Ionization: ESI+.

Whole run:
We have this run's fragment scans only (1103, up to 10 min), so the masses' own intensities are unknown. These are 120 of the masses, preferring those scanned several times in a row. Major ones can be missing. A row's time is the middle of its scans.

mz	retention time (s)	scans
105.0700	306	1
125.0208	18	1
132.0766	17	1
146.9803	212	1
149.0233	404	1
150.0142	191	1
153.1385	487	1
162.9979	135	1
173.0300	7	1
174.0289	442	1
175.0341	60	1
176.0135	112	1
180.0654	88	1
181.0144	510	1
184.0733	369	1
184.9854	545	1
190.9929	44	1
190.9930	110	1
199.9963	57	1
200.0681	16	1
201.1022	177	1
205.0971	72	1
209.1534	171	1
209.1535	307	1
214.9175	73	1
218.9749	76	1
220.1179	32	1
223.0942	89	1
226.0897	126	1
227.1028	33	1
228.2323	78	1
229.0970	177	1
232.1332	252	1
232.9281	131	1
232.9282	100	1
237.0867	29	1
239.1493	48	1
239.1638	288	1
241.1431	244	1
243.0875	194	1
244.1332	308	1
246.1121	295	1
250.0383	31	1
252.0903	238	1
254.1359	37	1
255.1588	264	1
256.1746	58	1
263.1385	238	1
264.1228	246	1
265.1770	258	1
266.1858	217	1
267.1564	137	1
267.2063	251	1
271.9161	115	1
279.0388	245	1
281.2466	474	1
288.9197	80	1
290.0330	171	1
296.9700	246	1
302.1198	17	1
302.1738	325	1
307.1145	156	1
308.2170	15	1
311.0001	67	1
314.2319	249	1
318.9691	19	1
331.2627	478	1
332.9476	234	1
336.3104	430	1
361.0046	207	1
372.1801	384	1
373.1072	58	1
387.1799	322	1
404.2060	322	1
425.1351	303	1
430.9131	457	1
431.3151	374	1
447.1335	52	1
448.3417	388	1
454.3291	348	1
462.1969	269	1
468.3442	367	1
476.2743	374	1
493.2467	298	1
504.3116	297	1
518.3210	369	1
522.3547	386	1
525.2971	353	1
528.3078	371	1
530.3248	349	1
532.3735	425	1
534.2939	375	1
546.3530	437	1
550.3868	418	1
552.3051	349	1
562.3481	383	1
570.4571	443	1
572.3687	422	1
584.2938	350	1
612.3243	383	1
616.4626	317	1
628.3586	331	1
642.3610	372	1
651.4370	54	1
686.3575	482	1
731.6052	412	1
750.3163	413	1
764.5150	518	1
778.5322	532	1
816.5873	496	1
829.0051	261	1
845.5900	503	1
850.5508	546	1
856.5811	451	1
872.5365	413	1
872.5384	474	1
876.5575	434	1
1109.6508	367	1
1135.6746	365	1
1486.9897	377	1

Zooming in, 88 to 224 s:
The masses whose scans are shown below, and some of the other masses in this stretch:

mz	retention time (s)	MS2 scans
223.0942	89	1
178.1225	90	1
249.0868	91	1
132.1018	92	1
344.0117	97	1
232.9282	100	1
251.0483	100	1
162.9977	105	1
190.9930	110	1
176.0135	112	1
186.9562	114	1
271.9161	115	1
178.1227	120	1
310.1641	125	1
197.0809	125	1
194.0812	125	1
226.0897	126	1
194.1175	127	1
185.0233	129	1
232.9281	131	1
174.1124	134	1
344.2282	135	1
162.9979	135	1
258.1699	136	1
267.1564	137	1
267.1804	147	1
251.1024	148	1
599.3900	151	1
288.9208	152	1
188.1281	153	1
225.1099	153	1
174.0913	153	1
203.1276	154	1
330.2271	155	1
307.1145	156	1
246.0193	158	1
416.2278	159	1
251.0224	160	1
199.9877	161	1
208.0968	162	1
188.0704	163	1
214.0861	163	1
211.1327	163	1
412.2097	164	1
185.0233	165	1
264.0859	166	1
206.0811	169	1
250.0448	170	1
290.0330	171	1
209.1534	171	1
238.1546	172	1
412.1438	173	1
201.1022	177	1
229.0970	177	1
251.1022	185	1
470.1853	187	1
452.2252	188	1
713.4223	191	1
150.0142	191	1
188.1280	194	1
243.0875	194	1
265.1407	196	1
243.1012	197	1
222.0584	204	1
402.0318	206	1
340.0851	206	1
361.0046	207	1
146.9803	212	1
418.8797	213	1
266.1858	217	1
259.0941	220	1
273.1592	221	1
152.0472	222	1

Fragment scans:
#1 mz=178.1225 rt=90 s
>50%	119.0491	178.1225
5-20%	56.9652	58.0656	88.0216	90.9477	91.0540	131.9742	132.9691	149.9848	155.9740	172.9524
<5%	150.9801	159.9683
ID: Composition C11H16NO+; not identified further.
Peaks: 58.0656: C3H8N+ | 91.0540: C7H7+ loss of C4H9NO | 119.0491: C8H7O+ loss of C3H9N | 178.1225: C11H16NO+ (precursor)

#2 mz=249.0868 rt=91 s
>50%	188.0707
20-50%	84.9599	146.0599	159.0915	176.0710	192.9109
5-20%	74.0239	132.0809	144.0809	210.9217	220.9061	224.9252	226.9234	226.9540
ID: Likely formula C12H12N2O4 ([M+H]+, ion C12H13N2O4+).
Peaks: 74.0239: C2H4NO2+ | 132.0809: C9H10N+ | 144.0809: C10H10N+ | 146.0599: C9H8NO+ | 159.0915: C10H11N2+ loss of C2H2O4 | 176.0710: C10H10NO2+ loss of C2H3NO2 | 188.0707: C11H10NO2+ loss of CH3NO2
Candidates for C12H12N2O4 [M+H]+, with the chance of each: 3-(2-amino-2-carboxyethyl)indole-1-carboxylic acid, NC(Cc1cn(C(=O)O)c2ccccc12)C(=O)O 35% | 2-(carboxyamino)-3-(1H-indol-3-yl)propanoic acid, O=C(O)NC(Cc1c[nH]c2ccccc12)C(=O)O 14% | other 51%

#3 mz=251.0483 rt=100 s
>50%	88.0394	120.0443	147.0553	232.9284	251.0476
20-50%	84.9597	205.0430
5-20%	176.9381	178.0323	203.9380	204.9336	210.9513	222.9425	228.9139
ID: Likely formula C11H10N2O3S ([M+H]+, ion C11H11N2O3S+).
Peaks: 88.0394: C3H6NO2+ | 120.0443: C7H6NO+ | 147.0553: C8H7N2O+ | 178.0323: C9H8NOS+ loss of C2H3NO2 | 205.0430: C10H9N2OS+ loss of CH2O2 | 251.0476: C11H11N2O3S+ (precursor)
Candidates for C11H10N2O3S [M+H]+, with the chance of each: O=C(O)C1CSC2(N1)C(=O)Nc1ccccc12 11% | O=C(O)C1CSC2Nc3ccccc3C(=O)N21 (in silico) 7% | O=C(O)C1CSC(c2nc3ccccc3o2)N1 (in silico) 6% | other 76%

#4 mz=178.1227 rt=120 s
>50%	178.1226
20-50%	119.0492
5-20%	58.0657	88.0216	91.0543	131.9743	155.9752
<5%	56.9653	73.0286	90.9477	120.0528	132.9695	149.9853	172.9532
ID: Composition C11H16NO+; not identified further.
Peaks: 58.0657: C3H8N+ | 91.0543: C7H7+ loss of C4H9NO | 119.0492: C8H7O+ loss of C3H9N | 178.1226: C11H16NO+ (precursor)

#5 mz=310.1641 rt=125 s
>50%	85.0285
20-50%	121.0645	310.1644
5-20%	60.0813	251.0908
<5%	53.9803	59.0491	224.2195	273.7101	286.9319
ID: Composition C16H24NO5+; not identified further.
Peaks: 60.0813: C3H10N+ | 85.0285: C4H5O2+ | 121.0645: C8H9O+ | 251.0908: C13H15O5+ loss of C3H9N | 310.1644: C16H24NO5+ (precursor)

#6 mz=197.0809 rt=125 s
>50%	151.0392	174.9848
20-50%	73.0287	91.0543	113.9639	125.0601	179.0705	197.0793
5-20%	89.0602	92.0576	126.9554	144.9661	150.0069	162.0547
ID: Likely formula C10H12O4 ([M+H]+, ion C10H13O4+). Class: Organooxygen compounds.
Peaks: 73.0287: C3H5O2+ | 89.0602: C4H9O2+ | 91.0543: C7H7+ | 125.0601: C7H9O2+ loss of C3H4O2 | 151.0392: C8H7O3+ loss of C2H6O | 179.0705: C10H11O3+ loss of H2O | 197.0793: C10H13O4+ (precursor)
Candidates for C10H12O4 [M+H]+, with the chance of each: beta-Hydroxypropiovanillone, COc1cc(C(=O)CCO)ccc1O 36% | 3-hydroxy-1-(3-hydroxy-4-methoxyphenyl)propan-1-one, COc1ccc(C(=O)CCO)cc1O 5% | other 59%

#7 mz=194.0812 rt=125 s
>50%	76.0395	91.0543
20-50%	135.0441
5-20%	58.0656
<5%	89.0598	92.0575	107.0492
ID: [M+H]+ of C10H11NO3: Phenylacetylglycine, O=C(O)CNC(=O)Cc1ccccc1. Class: Carboxylic acids and derivatives.
Peaks: 58.0656: C3H8N+ | 76.0395: C2H6NO2+ | 91.0543: C7H7+ benzyl/tropylium | 135.0441: C8H7O2+ loss of C2H5NO
Candidates for C10H11NO3 [M+H]+, with the chance of each: Phenylacetylglycine, O=C(O)CNC(=O)Cc1ccccc1 93% | other 7%

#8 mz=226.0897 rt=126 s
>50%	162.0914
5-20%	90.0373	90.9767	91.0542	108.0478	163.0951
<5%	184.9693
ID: Likely formula C11H15NO2S ([M+H]+, ion C11H16NO2S+). Class: Benzene and substituted derivatives.
Peaks: 90.0373: C3H8NS+ | 91.0542: C7H7+ | 108.0478: C3H10NOS+ | 162.0914: C10H12NO+ loss of CH4OS
Candidates for C11H15NO2S [M+H]+, with the chance of each: CS(=O)CCNC(=O)Cc1ccccc1 (in silico) 20% | other 80%

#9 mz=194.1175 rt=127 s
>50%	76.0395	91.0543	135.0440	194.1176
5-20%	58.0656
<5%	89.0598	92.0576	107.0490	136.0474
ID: Composition C11H16NO2+; not identified further.
Peaks: 58.0656: C3H8N+ | 76.0395: C2H6NO2+ | 91.0543: C7H7+ | 135.0440: C8H7O2+ loss of C3H9N | 194.1176: C11H16NO2+ (precursor)

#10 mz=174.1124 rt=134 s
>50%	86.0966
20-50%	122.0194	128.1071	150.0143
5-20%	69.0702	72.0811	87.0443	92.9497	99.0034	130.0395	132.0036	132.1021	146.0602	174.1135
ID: Likely formula C8H15NO3 ([M+H]+, ion C8H16NO3+). Class: Carboxylic acids and derivatives.
Peaks: 69.0702: C5H9+ | 72.0811: C4H10N+ | 86.0966: C5H12N+ loss of C3H4O3 | 87.0443: C4H7O2+ loss of C4H9NO | 128.1071: C7H14NO+ loss of CH2O2 | 132.1021: C6H14NO2+ loss of C2H2O | 174.1135: C8H16NO3+ (precursor)
Candidates for C8H15NO3 [M+H]+, with the chance of each: N-acetyl-l-leucine, CC(=O)NC(CC(C)C)C(=O)O 19% | N-Acetyl-allo-isoleucine, CCC(C)C(NC(C)=O)C(=O)O 12% | N-acetyl-d-norleucine, CCCCC(NC(C)=O)C(=O)O 10% | other 59%

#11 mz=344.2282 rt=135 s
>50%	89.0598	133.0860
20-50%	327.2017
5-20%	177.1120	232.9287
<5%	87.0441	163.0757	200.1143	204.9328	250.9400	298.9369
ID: [M+NH4]+ of C14H30O8: heptaethylene glycol, OCCOCCOCCOCCOCCOCCOCCO.
Peaks: 89.0598: C4H9O2+ (piece *CCOCCO) | 133.0860: C6H13O3+ (piece *CCOCCOCCO) | 177.1120: C8H17O4+ (piece *CCOCCOCCOCCO) | 327.2017: C14H31O8+ loss of NH3
Candidates for C14H30O8 [M+NH4]+, with the chance of each: heptaethylene glycol, OCCOCCOCCOCCOCCOCCOCCO 95% | other 5%

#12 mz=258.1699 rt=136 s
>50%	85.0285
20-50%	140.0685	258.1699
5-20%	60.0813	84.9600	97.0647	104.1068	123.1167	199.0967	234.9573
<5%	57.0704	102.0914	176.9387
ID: Fragments are those of a acylcarnitine. Mass fits CAR 6:1, C13H23NO4, as [M+H]+.
Peaks: 60.0813: C3H10N+ | 85.0285: C4H5O2+ | 97.0647: C6H9O+ | 102.0914: C5H12NO+ | 104.1068: C5H14NO+ | 123.1167: C9H15+ | 199.0967: C10H15O4+ loss of C3H9N | 258.1699: C13H24NO4+ (precursor)

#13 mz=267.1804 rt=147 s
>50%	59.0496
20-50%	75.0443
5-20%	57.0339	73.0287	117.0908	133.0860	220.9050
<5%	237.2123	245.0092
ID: Likely formula C12H26O6 ([M+H]+, ion C12H27O6+).
Peaks: 57.0339: C3H5O+ | 59.0496: C3H7O+ | 73.0287: C3H5O2+ | 75.0443: C3H7O2+ | 117.0908: C6H13O2+ | 133.0860: C6H13O3+
Candidates for C12H26O6 [M+H]+, with the chance of each: 3-[2-[2-(2-hydroxypropoxy)propoxy]propoxy]propane-1,2-diol, CC(O)COC(C)COC(C)COCC(O)CO 16% | CC(CO)OCC(C)OCC(C)OCC(O)CO 12% | OCCCOCCCOCCCOCC(O)CO (in silico) 7% | CC(O)COC(CO)COC(C)COC(C)CO (in silico) 3% | other 62%

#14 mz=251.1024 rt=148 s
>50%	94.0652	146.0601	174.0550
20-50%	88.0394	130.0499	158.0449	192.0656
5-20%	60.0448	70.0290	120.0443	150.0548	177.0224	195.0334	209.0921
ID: C12H14N2O4, [M+H]+, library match (level 2). SMILES CC(=O)NC(CC(=O)c1ccccc1N)C(=O)O.
Peaks: 60.0448: C2H6NO+ | 70.0290: C3H4NO+ | 88.0394: C3H6NO2+ | 94.0652: C6H8N+ (piece *c1ccccc1N) | 120.0443: C7H6NO+ (piece *C(=O)c1ccccc1N) | 130.0499: C5H8NO3+ (piece *CC(NC(C)=O)C(=O)O) | 146.0601: C9H8NO+ | 150.0548: C8H8NO2+ | 158.0449: C6H8NO4+ (piece *C(=O)CC(NC(C)=O)C(=O)O) | 174.0550: C10H8NO2+ loss of C2H7NO2 | 192.0656: C10H10NO3+ (piece *C(CC(=O)c1ccccc1N)C(=O)O) | 209.0921: C10H13N2O3+ loss of C2H2O

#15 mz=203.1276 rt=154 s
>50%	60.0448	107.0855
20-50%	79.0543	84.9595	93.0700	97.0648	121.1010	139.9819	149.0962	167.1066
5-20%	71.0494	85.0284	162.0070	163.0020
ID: Likely formula C10H18O4 ([M+H]+, ion C10H19O4+).
Peaks: 71.0494: C4H7O+ | 79.0543: C6H7+ | 85.0284: C4H5O2+ | 93.0700: C7H9+ | 97.0648: C6H9O+ | 107.0855: C8H11+ | 121.1010: C9H13+ | 149.0962: C10H13O+ loss of 3 H2O | 167.1066: C10H15O2+ loss of 2 H2O

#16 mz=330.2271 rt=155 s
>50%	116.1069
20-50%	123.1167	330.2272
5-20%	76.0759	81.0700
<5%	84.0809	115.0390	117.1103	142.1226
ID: Likely formula C17H31NO5 ([M+H]+, ion C17H32NO5+). Class: Fatty Acyls.
Peaks: 76.0759: C3H10NO+ | 81.0700: C6H9+ | 84.0809: C5H10N+ | 115.0390: C5H7O3+ | 116.1069: C6H14NO+ | 123.1167: C9H15+ | 330.2272: C17H32NO5+ (precursor)
Candidates for C17H31NO5 [M+H]+, with the chance of each: COCCN1C(C)(C)CC(OC(=O)CCCC(=O)O)CC1(C)C (in silico) 9% | COCCN1C(C)(C)CC(OC(=O)CCC(=O)OC)CC1(C)C (in silico) 6% | other 85%

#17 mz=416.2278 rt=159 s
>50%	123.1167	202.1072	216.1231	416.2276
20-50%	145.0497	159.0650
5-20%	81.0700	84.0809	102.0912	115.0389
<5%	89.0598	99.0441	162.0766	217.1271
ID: Likely formula C20H33NO8 ([M+H]+, ion C20H34NO8+).
Peaks: 81.0700: C6H9+ | 84.0809: C5H10N+ | 102.0912: C5H12NO+ | 115.0389: C5H7O3+ | 123.1167: C9H15+ | 145.0497: C6H9O4+ | 159.0650: C7H11O4+ | 202.1072: C9H16NO4+ | 216.1231: C10H18NO4+ | 416.2276: C20H34NO8+ (precursor)

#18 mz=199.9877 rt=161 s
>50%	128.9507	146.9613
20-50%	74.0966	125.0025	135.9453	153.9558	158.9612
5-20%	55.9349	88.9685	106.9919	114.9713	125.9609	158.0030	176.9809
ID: Reads as inorganic or metal-containing ion.

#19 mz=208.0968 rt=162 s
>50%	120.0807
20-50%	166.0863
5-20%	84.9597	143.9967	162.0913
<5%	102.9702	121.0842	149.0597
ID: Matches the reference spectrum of N-acetylphenylalanine. Formula C11H13NO3, ion [M+H]+, structure CC(=O)NC(Cc1ccccc1)C(=O)O. Class: Carboxylic acids and derivatives.
Peaks: 120.0807: C8H10N+ phenylalanine immonium | 149.0597: C9H9O2+ (piece *C(Cc1ccccc1)C(=O)O) | 162.0913: C10H12NO+ loss of CH2O2 | 166.0863: C9H12NO2+ loss of C2H2O

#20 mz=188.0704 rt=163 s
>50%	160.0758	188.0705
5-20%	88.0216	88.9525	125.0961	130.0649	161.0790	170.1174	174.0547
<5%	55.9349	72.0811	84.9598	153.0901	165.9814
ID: Composition C11H10NO2+; not identified further.
Peaks: 130.0649: C9H8N+ loss of C2H2O2 | 160.0758: C10H10NO+ loss of CO | 174.0547: C10H8NO2+ loss of CH2 | 188.0705: C11H10NO2+ (precursor)

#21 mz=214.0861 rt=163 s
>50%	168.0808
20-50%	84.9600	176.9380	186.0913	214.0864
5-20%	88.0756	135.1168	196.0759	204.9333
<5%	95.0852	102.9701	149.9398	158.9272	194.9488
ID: Likely formula C13H11NO2 ([M+H]+, ion C13H12NO2+).
Peaks: 168.0808: C12H10N+ loss of CH2O2 | 186.0913: C12H12NO+ loss of CO | 196.0759: C13H10NO+ loss of H2O | 214.0864: C13H12NO2+ (precursor)

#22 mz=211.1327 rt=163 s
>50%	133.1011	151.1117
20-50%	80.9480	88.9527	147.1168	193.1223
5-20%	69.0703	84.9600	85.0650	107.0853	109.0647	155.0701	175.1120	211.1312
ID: Tentatively Jasmonic acid, CCC=CCC1C(=O)CCC1CC(=O)O (C12H18O3, [M+H]+).
Peaks: 69.0703: C5H9+ | 85.0650: C5H9O+ | 107.0853: C8H11+ | 109.0647: C7H9O+ | 133.1011: C10H13+ loss of C2H6O3 | 147.1168: C11H15+ loss of CH2O2 + H2O | 151.1117: C10H15O+ loss of C2H4O2 | 155.0701: C8H11O3+ loss of C4H8 | 175.1120: C12H15O+ loss of 2 H2O | 193.1223: C12H17O2+ loss of H2O | 211.1312: C12H19O3+ (precursor)
Candidates for C12H18O3 [M+H]+, with the chance of each: Jasmonic acid, CCC=CCC1C(=O)CCC1CC(=O)O 66% | CC1=CC(CC(=O)O)C2CC1OC2(C)C 3% | Botryosphaerinone, CCC=CCC1CC(=O)CC1CC(=O)O 3% | other 28%

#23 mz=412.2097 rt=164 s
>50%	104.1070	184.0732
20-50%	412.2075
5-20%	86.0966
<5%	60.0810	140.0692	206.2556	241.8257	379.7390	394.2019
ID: A weak lead: LPC 9:1;O, C17H34NO8P, [M+H]+.
Peaks: 86.0966: C5H12N+ | 104.1070: C5H14NO+ | 184.0732: C5H15NO4P+ | 412.2075: C17H35NO8P+ (precursor)

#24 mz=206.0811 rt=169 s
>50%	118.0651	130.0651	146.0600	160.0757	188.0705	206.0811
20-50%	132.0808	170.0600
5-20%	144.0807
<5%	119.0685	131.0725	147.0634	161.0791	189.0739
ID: Neutral formula C11H11NO3 ([M+H]+); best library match Indolelactic acid, SMILES O=C(O)C(O)Cc1c[nH]c2ccccc12. (Indoles and derivatives).
Peaks: 118.0651: C8H8N+ (piece *c1c[nH]c2ccccc12) | 130.0651: C9H8N+ indolylmethyl (quinolinium) | 132.0808: C9H10N+ (piece *Cc1c[nH]c2ccccc12) | 144.0807: C10H10N+ loss of CH2O3 | 146.0600: C9H8NO+ loss of C2H4O2 | 160.0757: C10H10NO+ loss of CH2O2 | 170.0600: C11H8NO+ loss of 2 H2O | 188.0705: C11H10NO2+ loss of H2O | 206.0811: C11H12NO3+ (precursor)

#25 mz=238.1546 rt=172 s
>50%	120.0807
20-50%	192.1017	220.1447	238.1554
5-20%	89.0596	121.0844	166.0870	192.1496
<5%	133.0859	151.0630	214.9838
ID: Ion formula probably C12H20N3O2+.
Peaks: 120.0807: C8H10N+ | 166.0870: C9H12NO2+ loss of C3H8N2 | 192.1017: C11H14NO2+ loss of CH6N2 | 192.1496: C11H18N3+ loss of CH2O2 | 220.1447: C12H18N3O+ loss of H2O | 238.1554: C12H20N3O2+ (precursor)

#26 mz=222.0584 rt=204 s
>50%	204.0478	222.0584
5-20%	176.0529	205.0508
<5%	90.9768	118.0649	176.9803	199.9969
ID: Composition C11H12NO2S+; not identified further.
Peaks: 176.0529: C10H10NS+ loss of CH2O2 | 204.0478: C11H10NOS+ loss of H2O | 222.0584: C11H12NO2S+ (precursor)
Candidates for C11H11NO2S [M+H]+, with the chance of each: 4-(1,3-benzothiazol-2-yl)butanoic acid, O=C(O)CCCc1nc2ccccc2s1 25% | other 75%

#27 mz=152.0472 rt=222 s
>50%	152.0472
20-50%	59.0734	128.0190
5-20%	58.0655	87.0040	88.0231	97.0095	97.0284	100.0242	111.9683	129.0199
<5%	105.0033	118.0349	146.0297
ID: By mass alone: 97.0284 C5H5O2+, 58.0655 C3H8N+. Formula: undetermined. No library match.

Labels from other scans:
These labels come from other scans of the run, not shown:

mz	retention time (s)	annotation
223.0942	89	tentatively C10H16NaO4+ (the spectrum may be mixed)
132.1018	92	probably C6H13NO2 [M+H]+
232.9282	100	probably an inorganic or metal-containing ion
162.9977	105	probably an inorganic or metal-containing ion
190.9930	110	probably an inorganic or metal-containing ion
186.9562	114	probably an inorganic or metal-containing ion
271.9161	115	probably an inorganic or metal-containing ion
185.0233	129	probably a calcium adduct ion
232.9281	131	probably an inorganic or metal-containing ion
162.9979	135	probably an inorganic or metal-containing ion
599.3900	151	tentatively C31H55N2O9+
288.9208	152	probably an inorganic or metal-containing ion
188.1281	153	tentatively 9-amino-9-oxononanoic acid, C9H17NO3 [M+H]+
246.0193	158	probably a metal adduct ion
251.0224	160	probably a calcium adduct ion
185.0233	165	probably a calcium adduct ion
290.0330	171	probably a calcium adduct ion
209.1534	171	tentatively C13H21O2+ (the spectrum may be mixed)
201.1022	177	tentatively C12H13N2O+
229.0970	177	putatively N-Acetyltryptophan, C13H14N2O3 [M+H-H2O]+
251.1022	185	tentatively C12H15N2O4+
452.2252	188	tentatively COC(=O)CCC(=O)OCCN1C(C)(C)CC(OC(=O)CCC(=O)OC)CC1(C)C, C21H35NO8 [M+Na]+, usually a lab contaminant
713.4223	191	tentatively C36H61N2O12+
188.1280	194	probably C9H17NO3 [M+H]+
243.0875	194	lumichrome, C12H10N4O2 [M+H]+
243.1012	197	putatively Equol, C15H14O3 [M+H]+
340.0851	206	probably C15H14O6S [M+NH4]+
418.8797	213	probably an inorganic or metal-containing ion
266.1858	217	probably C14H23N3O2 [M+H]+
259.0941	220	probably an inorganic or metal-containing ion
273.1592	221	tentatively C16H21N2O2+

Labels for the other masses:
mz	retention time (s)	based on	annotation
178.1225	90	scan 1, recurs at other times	C11H16NO+ (perhaps background, or a peak's tail)
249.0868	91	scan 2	probably C12H12N2O4 [M+H]+
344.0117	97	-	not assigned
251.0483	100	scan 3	probably C11H10N2O3S [M+H]+
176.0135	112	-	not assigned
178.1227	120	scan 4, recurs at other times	C11H16NO+ (perhaps background, or a peak's tail)
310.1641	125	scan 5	C16H24NO5+
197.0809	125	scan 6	probably C10H12O4 [M+H]+
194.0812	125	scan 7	Phenylacetylglycine, C10H11NO3 [M+H]+
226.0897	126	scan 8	probably C11H15NO2S [M+H]+
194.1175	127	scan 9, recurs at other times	C11H16NO2+ (perhaps background, or a peak's tail)
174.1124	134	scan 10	probably C8H15NO3 [M+H]+
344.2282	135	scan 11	heptaethylene glycol, C14H30O8 [M+NH4]+, usually a lab contaminant
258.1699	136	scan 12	CAR 6:1, C13H23NO4 [M+H]+
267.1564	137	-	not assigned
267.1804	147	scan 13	probably C12H26O6 [M+H]+
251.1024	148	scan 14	putatively CC(=O)NC(CC(=O)c1ccccc1N)C(=O)O, C12H14N2O4 [M+H]+
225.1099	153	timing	probably [M+Na]+ of the molecule that gives 203.1276 (C10H18O4)
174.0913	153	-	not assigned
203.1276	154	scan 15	probably C10H18O4 [M+H]+
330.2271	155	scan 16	probably C17H31NO5 [M+H]+
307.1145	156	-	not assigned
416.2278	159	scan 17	probably C20H33NO8 [M+H]+
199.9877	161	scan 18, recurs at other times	probably an inorganic or metal-containing ion (perhaps background, or a peak's tail)
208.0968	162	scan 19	putatively N-acetylphenylalanine, C11H13NO3 [M+H]+
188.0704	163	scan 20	C11H10NO2+
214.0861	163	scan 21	probably C13H11NO2 [M+H]+
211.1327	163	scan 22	tentatively Jasmonic acid, C12H18O3 [M+H]+
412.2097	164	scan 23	tentatively LPC 9:1;O, C17H34NO8P [M+H]+
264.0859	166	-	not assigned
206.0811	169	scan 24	putatively Indolelactic acid, C11H11NO3 [M+H]+
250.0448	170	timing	probably [M+2Na-H]+ of the molecule that gives 206.0811 (putatively Indolelactic acid)
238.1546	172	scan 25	tentatively C12H20N3O2+
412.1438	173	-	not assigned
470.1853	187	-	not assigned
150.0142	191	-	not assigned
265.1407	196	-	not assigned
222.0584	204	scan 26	C11H12NO2S+
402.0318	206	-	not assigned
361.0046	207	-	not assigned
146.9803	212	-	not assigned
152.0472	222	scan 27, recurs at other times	not assigned (perhaps background, or a peak's tail)

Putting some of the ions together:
- At 154 s, 2 masses probably come from one molecule, C10H18O4: 203.1276 [M+H]+ and 225.1099 [M+Na]+.
- At 169 s, 2 masses probably come from one molecule, putatively Indolelactic acid (C11H11NO3): 206.0811 [M+H]+ and 250.0448 [M+2Na-H]+.